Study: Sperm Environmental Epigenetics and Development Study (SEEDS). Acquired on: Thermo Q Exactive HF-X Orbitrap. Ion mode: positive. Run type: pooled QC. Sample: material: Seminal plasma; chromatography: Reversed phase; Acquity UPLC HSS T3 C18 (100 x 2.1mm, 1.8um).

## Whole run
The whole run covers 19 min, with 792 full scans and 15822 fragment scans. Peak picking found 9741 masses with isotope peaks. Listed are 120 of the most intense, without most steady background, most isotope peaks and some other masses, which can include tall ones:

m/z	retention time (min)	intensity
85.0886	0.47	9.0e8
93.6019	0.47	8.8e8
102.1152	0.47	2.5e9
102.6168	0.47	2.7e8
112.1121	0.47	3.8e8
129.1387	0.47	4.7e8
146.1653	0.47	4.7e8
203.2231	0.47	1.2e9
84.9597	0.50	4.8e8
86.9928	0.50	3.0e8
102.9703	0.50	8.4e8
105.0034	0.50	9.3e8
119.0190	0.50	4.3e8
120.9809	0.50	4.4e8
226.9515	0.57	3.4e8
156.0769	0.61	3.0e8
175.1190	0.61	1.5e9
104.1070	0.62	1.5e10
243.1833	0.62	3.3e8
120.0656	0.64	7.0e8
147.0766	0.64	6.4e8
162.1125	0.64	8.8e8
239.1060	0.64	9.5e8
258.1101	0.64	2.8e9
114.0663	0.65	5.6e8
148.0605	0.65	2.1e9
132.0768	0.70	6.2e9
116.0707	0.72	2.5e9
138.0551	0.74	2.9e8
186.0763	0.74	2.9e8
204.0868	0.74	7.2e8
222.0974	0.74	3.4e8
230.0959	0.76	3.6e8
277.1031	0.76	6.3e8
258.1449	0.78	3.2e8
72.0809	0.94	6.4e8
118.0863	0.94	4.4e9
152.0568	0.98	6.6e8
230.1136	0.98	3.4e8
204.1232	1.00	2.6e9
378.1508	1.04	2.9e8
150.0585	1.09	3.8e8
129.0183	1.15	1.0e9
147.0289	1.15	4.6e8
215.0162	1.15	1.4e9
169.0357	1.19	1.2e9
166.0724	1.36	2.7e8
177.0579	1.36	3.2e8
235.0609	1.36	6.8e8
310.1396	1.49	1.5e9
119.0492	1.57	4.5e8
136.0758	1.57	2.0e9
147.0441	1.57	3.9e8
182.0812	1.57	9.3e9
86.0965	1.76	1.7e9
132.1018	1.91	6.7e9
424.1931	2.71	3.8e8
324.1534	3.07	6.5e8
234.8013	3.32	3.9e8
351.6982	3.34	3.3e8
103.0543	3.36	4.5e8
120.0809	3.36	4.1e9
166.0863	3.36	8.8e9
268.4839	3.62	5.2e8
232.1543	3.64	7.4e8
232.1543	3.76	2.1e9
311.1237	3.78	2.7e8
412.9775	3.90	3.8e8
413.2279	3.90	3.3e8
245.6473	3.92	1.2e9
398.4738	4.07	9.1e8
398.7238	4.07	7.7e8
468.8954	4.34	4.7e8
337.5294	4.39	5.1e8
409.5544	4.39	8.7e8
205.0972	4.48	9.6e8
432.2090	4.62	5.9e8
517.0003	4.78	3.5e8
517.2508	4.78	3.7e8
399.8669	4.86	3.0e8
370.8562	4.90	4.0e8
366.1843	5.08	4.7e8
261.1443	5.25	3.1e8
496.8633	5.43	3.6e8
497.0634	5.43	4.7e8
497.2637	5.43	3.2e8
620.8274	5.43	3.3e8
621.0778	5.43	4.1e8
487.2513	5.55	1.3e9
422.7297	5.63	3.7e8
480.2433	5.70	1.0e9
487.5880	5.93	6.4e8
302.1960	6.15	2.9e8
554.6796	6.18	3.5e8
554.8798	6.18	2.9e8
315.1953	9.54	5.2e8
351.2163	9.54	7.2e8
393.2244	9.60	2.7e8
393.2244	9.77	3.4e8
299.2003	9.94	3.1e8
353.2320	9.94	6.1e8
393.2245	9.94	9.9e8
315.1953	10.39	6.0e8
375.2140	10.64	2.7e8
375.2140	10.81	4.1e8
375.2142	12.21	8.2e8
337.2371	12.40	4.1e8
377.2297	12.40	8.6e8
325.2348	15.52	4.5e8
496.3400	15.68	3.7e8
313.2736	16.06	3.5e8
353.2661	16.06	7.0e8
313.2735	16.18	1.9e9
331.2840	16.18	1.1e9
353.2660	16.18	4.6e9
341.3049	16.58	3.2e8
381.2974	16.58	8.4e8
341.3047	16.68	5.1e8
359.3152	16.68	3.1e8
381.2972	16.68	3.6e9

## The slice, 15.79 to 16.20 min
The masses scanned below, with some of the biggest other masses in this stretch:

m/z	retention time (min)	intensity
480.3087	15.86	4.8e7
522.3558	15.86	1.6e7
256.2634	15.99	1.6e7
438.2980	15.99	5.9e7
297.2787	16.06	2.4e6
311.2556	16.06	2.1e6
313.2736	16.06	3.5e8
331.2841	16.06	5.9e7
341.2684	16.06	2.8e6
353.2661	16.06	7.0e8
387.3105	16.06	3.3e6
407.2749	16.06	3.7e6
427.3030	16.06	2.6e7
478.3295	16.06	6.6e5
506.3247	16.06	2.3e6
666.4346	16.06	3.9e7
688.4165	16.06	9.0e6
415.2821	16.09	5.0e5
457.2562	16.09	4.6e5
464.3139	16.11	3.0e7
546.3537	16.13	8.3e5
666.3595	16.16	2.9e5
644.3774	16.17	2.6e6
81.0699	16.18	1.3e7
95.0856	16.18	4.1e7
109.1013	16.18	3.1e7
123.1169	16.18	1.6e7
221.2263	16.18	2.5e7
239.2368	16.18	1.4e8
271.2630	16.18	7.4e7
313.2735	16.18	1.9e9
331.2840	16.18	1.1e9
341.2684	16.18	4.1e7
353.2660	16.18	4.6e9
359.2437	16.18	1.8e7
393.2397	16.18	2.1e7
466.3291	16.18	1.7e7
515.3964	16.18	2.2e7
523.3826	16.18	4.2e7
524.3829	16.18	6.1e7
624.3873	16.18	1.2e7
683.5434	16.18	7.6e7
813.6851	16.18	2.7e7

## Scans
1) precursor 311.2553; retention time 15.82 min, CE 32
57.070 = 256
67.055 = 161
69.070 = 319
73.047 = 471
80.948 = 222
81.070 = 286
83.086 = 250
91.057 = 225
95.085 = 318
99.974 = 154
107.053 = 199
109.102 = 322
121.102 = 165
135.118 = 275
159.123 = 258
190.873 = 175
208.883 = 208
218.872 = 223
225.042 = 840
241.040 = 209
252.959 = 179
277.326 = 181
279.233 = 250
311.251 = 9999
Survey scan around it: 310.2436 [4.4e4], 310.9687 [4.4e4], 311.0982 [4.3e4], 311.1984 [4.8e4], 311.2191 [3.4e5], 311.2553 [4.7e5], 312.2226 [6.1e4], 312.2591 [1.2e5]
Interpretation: Fragments with one fitting formula: 109.102 C8H13+, 95.085 C7H11+, 83.086 C6H11+, 81.070 C6H9+, 69.070 C5H9+, 57.070 C4H9+. The spectrum may be mixed.

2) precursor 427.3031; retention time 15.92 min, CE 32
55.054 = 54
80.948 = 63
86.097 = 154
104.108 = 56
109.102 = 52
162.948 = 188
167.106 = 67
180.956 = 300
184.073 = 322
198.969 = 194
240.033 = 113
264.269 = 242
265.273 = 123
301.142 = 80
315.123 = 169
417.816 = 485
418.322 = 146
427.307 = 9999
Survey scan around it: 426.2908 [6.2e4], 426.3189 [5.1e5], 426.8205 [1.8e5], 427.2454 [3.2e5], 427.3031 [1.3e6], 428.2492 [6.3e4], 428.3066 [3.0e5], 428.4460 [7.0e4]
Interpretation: Fragments with one fitting formula: 86.097 C5H12N+, 55.054 C4H7+.

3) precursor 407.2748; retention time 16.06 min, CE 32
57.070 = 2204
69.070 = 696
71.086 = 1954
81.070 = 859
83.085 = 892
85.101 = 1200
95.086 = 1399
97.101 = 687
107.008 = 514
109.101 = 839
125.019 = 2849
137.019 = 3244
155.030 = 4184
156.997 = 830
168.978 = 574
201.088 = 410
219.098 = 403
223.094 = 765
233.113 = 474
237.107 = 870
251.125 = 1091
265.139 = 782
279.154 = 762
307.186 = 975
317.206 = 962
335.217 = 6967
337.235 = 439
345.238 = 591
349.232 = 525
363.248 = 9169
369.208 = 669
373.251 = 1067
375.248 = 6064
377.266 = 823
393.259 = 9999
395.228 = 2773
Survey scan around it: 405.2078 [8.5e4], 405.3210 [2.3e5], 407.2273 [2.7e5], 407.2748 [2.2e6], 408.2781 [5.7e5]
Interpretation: Candidate ion formulas, none certain: C19H39N2O7+, score 0.41. Mass differences fit CH4O to 375.248. Fragments with one fitting formula: 97.101 C7H13+, 95.086 C7H11+, 85.101 C6H13+, 83.085 C6H11+, 81.070 C6H9+, 71.086 C5H11+, 69.070 C5H9+, 57.070 C4H9+.

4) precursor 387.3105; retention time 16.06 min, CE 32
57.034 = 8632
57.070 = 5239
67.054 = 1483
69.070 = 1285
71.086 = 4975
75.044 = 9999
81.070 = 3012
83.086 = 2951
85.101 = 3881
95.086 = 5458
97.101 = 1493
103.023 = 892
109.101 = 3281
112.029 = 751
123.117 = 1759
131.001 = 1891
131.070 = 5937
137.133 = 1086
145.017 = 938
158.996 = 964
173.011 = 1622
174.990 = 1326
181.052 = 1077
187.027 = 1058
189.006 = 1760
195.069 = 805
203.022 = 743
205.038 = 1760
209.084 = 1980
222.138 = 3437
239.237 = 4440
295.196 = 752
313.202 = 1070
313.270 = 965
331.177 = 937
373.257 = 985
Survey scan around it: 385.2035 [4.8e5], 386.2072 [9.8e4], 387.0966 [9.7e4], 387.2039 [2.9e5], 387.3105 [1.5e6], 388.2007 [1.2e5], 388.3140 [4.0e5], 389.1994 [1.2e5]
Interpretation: Candidate ion formulas, none certain: C22H43O5+, score 0.64. The first would be C22H42O5 as [M+H]+. If C22H43O5+: fragment formulas: 239.237 C16H31O+, 137.133 C10H17+, 131.070 C6H11O3+, 123.117 C9H15+, 109.101 C8H13+, 97.101 C7H13+, 95.086 C7H11+, 85.101 C6H13+, 83.086 C6H11+, 81.070 C6H9+, 75.044 C3H7O2+, 71.086 C5H11+, 69.070 C5H9+, 67.054 C5H7+, 57.070 C4H9+, 57.034 C3H5O+.

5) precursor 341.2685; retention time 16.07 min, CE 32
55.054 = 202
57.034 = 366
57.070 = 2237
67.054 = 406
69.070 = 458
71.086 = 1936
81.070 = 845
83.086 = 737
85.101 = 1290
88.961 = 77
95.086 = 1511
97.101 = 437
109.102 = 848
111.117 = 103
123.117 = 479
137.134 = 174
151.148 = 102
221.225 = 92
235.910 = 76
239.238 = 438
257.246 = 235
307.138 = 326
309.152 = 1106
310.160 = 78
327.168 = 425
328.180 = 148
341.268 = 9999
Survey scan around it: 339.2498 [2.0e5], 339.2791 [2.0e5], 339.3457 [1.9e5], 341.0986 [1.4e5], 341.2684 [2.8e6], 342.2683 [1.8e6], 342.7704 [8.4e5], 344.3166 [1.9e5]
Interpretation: Ion formula probably C20H37O4+. This spectrum alone may not be enough to confirm it.
Peak formulas, by exact mass: 341.268: C20H37O4+ (precursor); 151.148: C11H19+; 137.134: C10H17+; 123.117: C9H15+; 111.117: C8H15+; 109.102: C8H13+; 97.101: C7H13+; 95.086: C7H11+; 85.101: C6H13+; 83.086: C6H11+; 81.070: C6H9+; 71.086: C5H11+; 69.070: C5H9+; 67.054: C5H7+; 57.070: C4H9+; 57.034: C3H5O+; 55.054: C4H7+

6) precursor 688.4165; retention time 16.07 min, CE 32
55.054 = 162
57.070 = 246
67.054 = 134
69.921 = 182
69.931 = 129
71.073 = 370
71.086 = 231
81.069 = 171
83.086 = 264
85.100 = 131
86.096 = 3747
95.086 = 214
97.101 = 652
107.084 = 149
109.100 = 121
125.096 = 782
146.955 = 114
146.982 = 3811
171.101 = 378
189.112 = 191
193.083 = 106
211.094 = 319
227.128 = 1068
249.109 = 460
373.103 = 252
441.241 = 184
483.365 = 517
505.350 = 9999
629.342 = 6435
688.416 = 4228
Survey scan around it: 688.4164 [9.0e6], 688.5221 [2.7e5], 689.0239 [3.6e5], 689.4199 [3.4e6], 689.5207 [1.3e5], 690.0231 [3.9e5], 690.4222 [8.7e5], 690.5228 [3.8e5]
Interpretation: Likely the lipid PC 25:1;O2 (C33H64NO10P, [M+Na]+).
Peak formulas, by exact mass: 688.416: C33H64NNaO10P+ (precursor); 629.342: C30H55NaO10P+; 505.350: C28H50NaO6+; 483.365: C26H52NaO6+; 249.109: C12H18NaO4+; 227.128: C12H19O4+; 146.982: C2H5NaO4P+; 125.096: C8H13O+; 97.101: C7H13+; 86.096: C5H12N+

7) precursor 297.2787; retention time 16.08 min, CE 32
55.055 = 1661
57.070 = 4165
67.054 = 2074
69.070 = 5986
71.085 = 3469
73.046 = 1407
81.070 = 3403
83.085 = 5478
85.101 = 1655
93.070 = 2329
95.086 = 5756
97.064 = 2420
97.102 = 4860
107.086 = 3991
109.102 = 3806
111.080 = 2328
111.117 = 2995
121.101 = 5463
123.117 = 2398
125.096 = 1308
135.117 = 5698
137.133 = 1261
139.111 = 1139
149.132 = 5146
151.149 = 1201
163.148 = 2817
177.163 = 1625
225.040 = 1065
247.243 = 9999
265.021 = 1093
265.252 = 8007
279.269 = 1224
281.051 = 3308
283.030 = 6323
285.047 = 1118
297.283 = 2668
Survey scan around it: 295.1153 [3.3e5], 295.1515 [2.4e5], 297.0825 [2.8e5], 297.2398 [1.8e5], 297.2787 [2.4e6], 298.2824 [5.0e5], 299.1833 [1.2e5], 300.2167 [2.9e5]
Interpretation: Tentatively the lipid FA 18:1 methyl ester (C19H36O2, [M+H]+).
Peak formulas, by exact mass: 279.269: C19H35O+; 265.252: C18H33O+; 247.243: C18H31+; 163.148: C12H19+; 151.149: C11H19+; 149.132: C11H17+; 137.133: C10H17+; 135.117: C10H15+; 125.096: C8H13O+; 123.117: C9H15+; 121.101: C9H13+; 111.117: C8H15+; 111.080: C7H11O+; 109.102: C8H13+; 107.086: C8H11+; 97.102: C7H13+; 97.064: C6H9O+; 95.086: C7H11+; 93.070: C7H9+; 85.101: C6H13+; 83.085: C6H11+; 81.070: C6H9+; 71.085: C5H11+; 69.070: C5H9+; 67.054: C5H7+; 57.070: C4H9+; 55.055: C4H7+

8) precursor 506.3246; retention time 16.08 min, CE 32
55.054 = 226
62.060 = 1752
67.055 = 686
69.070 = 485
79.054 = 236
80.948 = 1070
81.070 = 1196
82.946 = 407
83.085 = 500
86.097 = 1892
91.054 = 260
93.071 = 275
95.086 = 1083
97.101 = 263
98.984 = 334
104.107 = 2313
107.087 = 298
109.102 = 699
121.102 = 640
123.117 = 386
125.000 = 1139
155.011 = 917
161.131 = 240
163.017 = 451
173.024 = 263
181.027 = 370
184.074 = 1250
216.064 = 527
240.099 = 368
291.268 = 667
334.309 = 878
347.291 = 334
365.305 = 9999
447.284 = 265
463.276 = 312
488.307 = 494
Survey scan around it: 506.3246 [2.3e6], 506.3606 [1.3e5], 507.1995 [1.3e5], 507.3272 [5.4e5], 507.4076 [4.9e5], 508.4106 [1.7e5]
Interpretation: Ion formula C25H49NO7P+; adduct and structure open. Likely class: Glycerophospholipids.
Peak formulas, by exact mass: 365.305: C23H41O3+; 334.309: C22H40NO+; 291.268: C20H35O+; 216.064: C5H15NO6P+; 184.074: C5H15NO4P+; 155.011: C3H8O5P+; 125.000: C2H6O4P+; 121.102: C9H13+; 109.102: C8H13+; 104.107: C5H14NO+; 95.086: C7H11+; 86.097: C5H12N+; 83.085: C6H11+; 81.070: C6H9+; 69.070: C5H9+; 67.055: C5H7+; 62.060: C2H8NO+

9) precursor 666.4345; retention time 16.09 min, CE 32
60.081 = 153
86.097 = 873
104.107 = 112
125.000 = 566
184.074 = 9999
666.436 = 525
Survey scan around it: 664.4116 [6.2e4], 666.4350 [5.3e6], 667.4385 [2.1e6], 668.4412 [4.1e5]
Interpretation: Appears at about the same time as scan 6, and together they fit one molecule, C33H64NO10P, as [M+Na]+ there and [M+H]+ here. Tentatively the lipid PC 25:1;O2 (C33H64NO10P, [M+H]+).
Peak formulas, by exact mass: 666.436: C33H65NO10P+ (precursor); 184.074: C5H15NO4P+; 125.000: C2H6O4P+; 86.097: C5H12N+

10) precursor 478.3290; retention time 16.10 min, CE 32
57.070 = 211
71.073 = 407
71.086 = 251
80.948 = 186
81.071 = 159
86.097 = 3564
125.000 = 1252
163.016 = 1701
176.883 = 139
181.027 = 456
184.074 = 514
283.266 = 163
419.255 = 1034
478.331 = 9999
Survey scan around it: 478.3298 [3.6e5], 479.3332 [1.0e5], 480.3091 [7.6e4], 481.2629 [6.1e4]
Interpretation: Likely the lipid LPC 16:0 (C24H50NO7P, [M+H-H2O]+).
Peak formulas, by exact mass: 478.331: C24H49NO6P+ (precursor); 419.255: C21H40O6P+; 184.074: C5H15NO4P+; 163.016: C5H8O4P+; 125.000: C2H6O4P+; 86.097: C5H12N+; 81.071: C6H9+; 71.086: C5H11+; 57.070: C4H9+

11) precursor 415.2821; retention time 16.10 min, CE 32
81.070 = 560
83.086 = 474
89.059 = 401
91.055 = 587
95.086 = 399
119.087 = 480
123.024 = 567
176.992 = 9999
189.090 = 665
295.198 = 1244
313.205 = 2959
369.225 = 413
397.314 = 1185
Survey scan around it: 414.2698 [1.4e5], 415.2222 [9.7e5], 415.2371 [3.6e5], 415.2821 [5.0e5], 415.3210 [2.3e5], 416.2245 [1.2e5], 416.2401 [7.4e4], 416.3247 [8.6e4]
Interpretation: Ion formula probably C24H40NaO4+. This scan alone may not settle the call. The spectrum may be mixed.

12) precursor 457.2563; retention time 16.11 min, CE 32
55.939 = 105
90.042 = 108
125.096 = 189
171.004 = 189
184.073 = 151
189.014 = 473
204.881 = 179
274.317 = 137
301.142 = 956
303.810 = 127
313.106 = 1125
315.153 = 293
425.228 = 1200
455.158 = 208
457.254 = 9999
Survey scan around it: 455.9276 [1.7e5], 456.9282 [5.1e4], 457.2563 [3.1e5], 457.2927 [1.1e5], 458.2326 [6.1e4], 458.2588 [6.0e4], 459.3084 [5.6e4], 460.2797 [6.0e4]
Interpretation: Likely formula C25H38O6 ([M+Na]+, ion C25H38NaO6+).

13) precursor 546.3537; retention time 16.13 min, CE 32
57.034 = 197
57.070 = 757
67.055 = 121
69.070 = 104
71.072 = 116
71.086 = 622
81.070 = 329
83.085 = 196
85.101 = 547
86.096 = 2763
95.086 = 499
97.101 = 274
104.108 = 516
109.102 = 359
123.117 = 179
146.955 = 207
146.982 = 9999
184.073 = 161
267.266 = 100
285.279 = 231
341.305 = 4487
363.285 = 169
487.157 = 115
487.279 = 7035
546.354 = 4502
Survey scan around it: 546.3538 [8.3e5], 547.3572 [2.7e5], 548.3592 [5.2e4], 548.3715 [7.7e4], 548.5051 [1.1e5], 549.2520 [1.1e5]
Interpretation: Likely formula C26H54NO7P ([M+Na]+, ion C26H54NNaO7P+). Likely class: Glycerophospholipids.
Peak formulas, by exact mass: 546.354: C26H54NNaO7P+ (precursor); 487.279: C23H45NaO7P+; 341.305: C21H41O3+; 146.982: C2H5NaO4P+; 104.108: C5H14NO+; 95.086: C7H11+; 86.096: C5H12N+; 85.101: C6H13+; 71.086: C5H11+; 57.070: C4H9+

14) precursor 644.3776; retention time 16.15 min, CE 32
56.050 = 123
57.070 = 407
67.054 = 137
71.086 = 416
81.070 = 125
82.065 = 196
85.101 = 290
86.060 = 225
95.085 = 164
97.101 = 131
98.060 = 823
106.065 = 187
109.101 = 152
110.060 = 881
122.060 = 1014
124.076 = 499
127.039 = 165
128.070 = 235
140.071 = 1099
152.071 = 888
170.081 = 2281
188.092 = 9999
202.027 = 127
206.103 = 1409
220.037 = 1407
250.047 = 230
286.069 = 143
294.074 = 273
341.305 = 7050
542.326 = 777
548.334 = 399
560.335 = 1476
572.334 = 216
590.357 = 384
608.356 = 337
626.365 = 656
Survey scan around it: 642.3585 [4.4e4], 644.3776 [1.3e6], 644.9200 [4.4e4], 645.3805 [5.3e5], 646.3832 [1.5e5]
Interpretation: Likely formula C29H58NO12P ([M+H]+, ion C29H59NO12P+). Likely class: Glycerophospholipids.
Peak formulas, by exact mass: 626.365: C29H57NO11P+; 560.335: C28H51NO8P+; 542.326: C28H49NO7P+; 341.305: C21H41O3+; 220.037: C7H11NO5P+; 206.103: C8H16NO5+; 188.092: C8H14NO4+; 170.081: C8H12NO3+; 152.071: C8H10NO2+; 140.071: C7H10NO2+; 124.076: C7H10NO+; 122.060: C7H8NO+; 110.060: C6H8NO+; 98.060: C5H8NO+; 71.086: C5H11+; 57.070: C4H9+
Ranked candidates for C29H58NO12P [M+H]+: CCCCCCCCCCCCCCCCCC(=O)OCC(O)COP(=O)(O)OCCNCC1(O)OCC(O)C(O)C1O 0.09; CCCCCCCCCCCCCCCCCC(=O)OC(CO)COP(=O)(O)OCCNCC1(O)OCC(O)C(O)C1O 0.04; not listed 0.87

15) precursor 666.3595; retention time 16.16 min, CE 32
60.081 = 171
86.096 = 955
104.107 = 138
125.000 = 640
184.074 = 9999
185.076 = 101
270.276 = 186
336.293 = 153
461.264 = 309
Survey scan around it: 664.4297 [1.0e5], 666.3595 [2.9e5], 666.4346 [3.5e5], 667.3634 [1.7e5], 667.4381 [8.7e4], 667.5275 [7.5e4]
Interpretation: Ion formula C29H58NNaO12P+; adduct and structure open. Likely class: Glycerophospholipids. This ion alone may not settle the call.
Peak formulas, by exact mass: 86.096: C5H12N+

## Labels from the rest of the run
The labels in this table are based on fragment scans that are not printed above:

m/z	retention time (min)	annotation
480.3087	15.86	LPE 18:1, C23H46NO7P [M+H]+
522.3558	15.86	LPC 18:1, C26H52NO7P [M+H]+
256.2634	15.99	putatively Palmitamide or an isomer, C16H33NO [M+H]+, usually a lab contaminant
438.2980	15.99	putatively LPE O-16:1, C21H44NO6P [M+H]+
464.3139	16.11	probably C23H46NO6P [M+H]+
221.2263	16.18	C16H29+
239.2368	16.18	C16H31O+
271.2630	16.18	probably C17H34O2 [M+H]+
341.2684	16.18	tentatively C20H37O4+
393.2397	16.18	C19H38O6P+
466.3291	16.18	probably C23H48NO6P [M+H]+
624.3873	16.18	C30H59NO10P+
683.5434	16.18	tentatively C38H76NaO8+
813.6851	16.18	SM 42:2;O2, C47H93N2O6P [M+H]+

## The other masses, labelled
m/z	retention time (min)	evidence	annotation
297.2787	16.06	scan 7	tentatively FA 18:1 methyl ester, C19H36O2 [M+H]+
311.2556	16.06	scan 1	unlabelled
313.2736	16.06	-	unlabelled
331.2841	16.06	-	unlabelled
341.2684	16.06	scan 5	tentatively C20H37O4+
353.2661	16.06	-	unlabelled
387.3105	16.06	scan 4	unlabelled
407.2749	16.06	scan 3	unlabelled
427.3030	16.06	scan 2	unlabelled
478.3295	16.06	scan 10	likely LPC 16:0, C24H50NO7P [M+H-H2O]+
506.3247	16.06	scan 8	C25H49NO7P+
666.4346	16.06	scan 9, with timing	probably [M+H]+ of the molecule that gives 688.4165 (likely PC 25:1;O2)
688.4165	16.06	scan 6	likely PC 25:1;O2, C33H64NO10P [M+Na]+
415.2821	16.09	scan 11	tentatively C24H40NaO4+ (the spectrum may be mixed)
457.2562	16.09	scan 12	probably C25H38O6 [M+Na]+
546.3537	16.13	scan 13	probably C26H54NO7P [M+Na]+
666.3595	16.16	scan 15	probably C29H58NNaO12P+
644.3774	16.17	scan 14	probably C29H58NO12P [M+H]+
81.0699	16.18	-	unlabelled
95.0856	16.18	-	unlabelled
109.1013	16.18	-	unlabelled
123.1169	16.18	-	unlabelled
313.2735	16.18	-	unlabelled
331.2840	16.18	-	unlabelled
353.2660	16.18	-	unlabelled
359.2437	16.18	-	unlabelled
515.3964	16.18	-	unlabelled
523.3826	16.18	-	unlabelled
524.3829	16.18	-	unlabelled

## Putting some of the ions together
- At 16.06 min, 2 masses probably come from one molecule, likely PC 25:1;O2 (C33H64NO10P): 688.4165 [M+Na]+ and 666.4346 [M+H]+.